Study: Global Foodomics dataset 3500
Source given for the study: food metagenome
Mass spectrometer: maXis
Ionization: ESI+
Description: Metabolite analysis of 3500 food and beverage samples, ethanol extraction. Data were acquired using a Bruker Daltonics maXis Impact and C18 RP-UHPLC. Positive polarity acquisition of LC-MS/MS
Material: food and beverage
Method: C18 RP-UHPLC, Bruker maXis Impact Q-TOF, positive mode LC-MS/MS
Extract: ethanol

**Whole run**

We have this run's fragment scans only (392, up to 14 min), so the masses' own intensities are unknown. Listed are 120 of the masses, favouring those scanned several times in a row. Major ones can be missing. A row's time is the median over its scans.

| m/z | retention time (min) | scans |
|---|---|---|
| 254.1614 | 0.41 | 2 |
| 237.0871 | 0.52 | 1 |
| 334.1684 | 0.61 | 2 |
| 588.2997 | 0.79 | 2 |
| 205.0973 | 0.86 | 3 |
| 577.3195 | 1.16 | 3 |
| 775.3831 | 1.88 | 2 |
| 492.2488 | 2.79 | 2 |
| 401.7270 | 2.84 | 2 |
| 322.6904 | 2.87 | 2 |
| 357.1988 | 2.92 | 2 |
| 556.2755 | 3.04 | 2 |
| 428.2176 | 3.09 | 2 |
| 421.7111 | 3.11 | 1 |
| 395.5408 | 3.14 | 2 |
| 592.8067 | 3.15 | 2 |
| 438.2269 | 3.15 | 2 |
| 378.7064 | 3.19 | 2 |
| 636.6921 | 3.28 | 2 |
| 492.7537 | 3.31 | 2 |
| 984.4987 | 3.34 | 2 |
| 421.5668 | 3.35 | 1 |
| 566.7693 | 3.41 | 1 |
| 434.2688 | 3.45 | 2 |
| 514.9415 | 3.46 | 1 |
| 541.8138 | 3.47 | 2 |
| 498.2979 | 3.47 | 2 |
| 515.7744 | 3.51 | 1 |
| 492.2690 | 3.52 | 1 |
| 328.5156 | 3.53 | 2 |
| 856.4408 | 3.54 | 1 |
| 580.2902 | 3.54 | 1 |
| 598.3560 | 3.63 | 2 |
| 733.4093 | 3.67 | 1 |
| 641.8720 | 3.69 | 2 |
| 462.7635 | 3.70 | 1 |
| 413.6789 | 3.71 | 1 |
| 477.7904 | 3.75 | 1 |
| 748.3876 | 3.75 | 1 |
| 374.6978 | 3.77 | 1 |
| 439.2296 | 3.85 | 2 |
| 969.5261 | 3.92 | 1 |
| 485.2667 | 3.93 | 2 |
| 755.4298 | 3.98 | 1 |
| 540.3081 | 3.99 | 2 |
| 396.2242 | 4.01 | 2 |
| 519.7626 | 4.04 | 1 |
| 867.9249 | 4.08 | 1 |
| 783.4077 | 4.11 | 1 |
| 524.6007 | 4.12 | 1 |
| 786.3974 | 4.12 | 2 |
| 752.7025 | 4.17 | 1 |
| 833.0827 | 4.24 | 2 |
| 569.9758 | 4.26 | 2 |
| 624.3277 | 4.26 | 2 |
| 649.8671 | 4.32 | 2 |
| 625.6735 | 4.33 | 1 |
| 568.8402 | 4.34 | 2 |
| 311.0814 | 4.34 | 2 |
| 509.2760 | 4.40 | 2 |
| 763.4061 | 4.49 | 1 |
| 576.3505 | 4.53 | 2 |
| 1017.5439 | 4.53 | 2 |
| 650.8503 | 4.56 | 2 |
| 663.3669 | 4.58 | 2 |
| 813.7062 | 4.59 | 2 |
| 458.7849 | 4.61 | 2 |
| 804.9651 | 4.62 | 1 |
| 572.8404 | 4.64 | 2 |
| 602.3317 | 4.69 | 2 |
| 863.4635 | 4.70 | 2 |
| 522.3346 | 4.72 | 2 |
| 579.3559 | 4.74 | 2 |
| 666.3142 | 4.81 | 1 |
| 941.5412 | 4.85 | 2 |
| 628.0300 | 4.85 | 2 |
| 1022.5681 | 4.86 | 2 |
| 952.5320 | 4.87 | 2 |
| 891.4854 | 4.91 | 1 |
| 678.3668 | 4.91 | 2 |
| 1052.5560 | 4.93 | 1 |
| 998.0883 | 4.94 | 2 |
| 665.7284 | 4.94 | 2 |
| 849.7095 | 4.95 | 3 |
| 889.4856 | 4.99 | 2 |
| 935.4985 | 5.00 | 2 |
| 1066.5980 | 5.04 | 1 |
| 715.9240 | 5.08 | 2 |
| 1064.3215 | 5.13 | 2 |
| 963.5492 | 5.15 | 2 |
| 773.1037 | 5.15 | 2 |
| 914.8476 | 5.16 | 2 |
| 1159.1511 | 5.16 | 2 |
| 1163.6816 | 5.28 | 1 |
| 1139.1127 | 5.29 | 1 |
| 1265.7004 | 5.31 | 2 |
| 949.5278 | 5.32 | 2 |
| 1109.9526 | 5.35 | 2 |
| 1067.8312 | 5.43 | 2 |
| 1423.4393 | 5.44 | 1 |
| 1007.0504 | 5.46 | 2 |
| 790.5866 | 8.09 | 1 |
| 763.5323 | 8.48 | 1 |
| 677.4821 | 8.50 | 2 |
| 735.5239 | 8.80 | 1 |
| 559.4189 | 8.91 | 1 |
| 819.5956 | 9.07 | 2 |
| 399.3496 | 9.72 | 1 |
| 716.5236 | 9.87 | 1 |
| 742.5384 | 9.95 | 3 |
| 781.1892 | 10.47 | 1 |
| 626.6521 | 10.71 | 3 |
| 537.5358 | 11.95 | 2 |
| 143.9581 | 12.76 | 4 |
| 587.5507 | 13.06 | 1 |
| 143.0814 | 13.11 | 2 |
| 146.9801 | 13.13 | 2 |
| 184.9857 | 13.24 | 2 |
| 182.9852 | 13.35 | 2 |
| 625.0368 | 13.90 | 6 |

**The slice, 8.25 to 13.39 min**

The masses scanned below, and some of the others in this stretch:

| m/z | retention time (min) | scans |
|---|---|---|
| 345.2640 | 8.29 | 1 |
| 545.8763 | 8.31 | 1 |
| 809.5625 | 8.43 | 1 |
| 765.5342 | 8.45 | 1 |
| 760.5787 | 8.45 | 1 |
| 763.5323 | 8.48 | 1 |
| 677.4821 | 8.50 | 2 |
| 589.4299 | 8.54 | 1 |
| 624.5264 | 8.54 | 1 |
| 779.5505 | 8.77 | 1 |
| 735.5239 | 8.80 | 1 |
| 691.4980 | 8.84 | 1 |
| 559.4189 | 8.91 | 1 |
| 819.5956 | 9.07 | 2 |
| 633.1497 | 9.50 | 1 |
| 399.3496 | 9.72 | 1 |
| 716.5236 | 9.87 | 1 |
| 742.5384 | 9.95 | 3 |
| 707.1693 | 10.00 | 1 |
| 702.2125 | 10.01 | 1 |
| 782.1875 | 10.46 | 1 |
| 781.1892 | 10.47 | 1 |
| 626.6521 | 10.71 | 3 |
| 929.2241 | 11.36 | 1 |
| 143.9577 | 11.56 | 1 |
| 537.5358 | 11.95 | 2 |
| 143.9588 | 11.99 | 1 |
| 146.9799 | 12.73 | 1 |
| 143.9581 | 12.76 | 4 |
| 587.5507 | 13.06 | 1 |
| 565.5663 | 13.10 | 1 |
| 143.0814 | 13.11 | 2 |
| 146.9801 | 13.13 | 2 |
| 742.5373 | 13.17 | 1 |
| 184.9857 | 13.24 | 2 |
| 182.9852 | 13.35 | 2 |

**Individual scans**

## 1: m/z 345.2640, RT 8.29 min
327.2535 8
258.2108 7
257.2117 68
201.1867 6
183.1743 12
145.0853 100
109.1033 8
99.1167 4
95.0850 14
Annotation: Ion formula probably C19H37O5+.
Assigned peaks:
- 95.0850 C7H11+
- 99.1167 C7H15+
- 145.0853 C7H13O3+
- 183.1743 C12H23O+ loss of C7H14O4
- 257.2117 C15H29O3+ loss of C4H8O2
- 327.2535 C19H35O4+ loss of H2O

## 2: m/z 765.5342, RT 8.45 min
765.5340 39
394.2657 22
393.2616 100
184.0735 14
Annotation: Tentatively CCCCCCCCCCCCCCOCCOCCOCCOCCOCCOCCOCCOCCOCCOCCOCCOCCO or a related isomer (C38H78O13, [M+Na]+). This ion alone may not settle the call. (p = 0.54)

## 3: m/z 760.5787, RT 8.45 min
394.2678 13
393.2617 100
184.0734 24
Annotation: Comes out with scan 2, and together they fit one molecule, C38H78O13, as [M+Na]+ there and [M+NH4]+ here. Going by this scan only: Ion formula probably C42H81NO8P+. What was isolated is the M+2 isotope of that ion.

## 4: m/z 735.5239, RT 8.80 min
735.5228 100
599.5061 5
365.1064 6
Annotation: Ion C37H76NaO12+, likely [M+Na]+ of C37H76O12; structure open. This ion alone may not settle the call. (p = 0.74)

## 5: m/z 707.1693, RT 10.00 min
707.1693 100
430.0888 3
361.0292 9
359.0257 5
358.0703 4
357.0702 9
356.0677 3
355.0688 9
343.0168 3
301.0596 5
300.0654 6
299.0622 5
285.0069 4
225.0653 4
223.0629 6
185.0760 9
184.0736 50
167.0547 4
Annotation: Reads as siloxane background ion. A better scan would help confirm this. (p = 0.93)

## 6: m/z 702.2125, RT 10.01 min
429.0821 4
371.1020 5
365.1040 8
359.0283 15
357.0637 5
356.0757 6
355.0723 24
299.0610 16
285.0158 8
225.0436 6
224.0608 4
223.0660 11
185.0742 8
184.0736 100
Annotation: Reads as siloxane background ion. (p = 0.95)

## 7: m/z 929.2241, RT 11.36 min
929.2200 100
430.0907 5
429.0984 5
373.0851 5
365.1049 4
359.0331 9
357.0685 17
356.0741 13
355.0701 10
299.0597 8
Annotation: Reads as siloxane background ion. (p = 0.95)

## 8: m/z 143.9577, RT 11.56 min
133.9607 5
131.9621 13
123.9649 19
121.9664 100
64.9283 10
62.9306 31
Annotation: Reads as inorganic or metal-containing ion. (p = 0.80)

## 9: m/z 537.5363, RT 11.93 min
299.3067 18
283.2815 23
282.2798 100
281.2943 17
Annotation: Tentatively N-[2-(hexadecanoylamino)ethyl]hexadecanamide, CCCCCCCCCCCCCCCC(=O)NCCNC(=O)CCCCCCCCCCCCCCC or a related isomer (C34H68N2O2, [M+H]+). (p = 0.68).
Assigned peaks:
- 281.2943 C18H37N2+
- 282.2798 C18H36NO+
- 299.3067 C18H39N2O+

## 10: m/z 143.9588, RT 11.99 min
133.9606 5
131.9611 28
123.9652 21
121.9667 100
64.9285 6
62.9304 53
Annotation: Reads as inorganic or metal-containing ion. (p = 0.80)

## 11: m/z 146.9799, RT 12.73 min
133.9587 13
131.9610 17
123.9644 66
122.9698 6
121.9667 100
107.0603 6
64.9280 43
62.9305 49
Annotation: Reads as inorganic or metal-containing ion. (p = 0.80)

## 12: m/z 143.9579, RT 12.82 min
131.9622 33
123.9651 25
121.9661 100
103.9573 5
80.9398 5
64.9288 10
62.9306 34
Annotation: Reads as inorganic or metal-containing ion. (p = 0.80)

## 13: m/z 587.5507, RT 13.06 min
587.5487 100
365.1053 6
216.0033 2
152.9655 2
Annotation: Ion formula C36H72N2NaO2+; adduct and structure open. This ion alone may not settle the call.

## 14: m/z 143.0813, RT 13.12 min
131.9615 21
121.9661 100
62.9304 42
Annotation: Ion formula probably C6H11N2O2+. Much of the strong signal is not assigned to this ion.

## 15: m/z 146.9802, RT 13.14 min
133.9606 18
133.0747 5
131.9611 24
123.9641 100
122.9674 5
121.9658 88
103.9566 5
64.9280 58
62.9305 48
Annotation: Reads as inorganic or metal-containing ion. (p = 0.80)

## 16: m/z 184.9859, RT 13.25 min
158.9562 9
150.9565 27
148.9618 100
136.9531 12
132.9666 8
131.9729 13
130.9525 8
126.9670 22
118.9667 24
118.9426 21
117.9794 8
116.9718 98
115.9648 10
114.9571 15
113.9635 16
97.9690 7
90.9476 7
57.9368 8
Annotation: Reads as inorganic or metal-containing ion. (p = 0.80)

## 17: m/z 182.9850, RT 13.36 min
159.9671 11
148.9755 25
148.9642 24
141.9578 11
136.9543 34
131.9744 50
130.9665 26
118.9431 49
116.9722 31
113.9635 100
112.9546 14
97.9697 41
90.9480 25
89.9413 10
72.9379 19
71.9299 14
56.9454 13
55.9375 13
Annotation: Reads as inorganic or metal-containing ion. (p = 0.80)

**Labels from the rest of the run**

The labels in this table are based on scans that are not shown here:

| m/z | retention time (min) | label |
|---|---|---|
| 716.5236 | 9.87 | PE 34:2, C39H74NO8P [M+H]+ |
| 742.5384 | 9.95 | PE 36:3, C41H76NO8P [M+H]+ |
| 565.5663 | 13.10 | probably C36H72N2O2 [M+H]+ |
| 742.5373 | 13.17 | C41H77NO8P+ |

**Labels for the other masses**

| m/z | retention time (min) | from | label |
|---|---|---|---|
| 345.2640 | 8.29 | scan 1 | tentatively C19H37O5+ |
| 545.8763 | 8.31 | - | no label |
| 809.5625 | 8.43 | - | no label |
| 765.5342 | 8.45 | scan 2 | tentatively CCCCCCCCCCCCCCOCCOCCOCCOCCOCCOCCOCCOCCOCCOCCOCCOCCO or an isomer, C38H78O13 [M+Na]+, usually a lab contaminant |
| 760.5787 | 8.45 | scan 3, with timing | probably [M+NH4]+ of the molecule that gives 765.5342 (C38H78O13), usually a lab contaminant |
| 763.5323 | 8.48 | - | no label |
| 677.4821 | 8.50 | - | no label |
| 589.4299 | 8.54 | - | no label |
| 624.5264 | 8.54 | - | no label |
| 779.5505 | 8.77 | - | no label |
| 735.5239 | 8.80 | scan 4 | probably C37H76O12 [M+Na]+ |
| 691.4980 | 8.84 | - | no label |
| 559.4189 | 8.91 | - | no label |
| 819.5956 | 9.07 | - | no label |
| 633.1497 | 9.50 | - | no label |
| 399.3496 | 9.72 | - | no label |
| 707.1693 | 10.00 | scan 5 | probably a siloxane background ion |
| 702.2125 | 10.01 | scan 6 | probably a siloxane background ion |
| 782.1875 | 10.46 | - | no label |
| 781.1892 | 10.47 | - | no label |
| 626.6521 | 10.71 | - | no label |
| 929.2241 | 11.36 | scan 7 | probably a siloxane background ion |
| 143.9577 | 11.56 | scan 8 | probably an inorganic or metal-containing ion |
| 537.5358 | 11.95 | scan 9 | tentatively N-[2-(hexadecanoylamino)ethyl]hexadecanamide or an isomer, C34H68N2O2 [M+H]+, usually a lab contaminant |
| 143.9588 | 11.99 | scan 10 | probably an inorganic or metal-containing ion |
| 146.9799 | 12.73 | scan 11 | probably an inorganic or metal-containing ion |
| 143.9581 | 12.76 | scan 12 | probably an inorganic or metal-containing ion |
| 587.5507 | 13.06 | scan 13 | probably C36H72N2NaO2+ |
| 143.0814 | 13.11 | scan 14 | tentatively C6H11N2O2+ (the spectrum may be mixed) |
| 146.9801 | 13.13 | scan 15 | probably an inorganic or metal-containing ion |
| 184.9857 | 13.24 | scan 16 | probably an inorganic or metal-containing ion |
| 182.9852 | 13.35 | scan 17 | probably an inorganic or metal-containing ion |

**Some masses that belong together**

- At 8.45 min, 2 masses probably come from one molecule, tentatively CCCCCCCCCCCCCCOCCOCCOCCOCCOCCOCCOCCOCCOCCOCCOCCOCCO or an isomer (C38H78O13), usually a lab contaminant: 765.5342 [M+Na]+ and 760.5787 [M+NH4]+.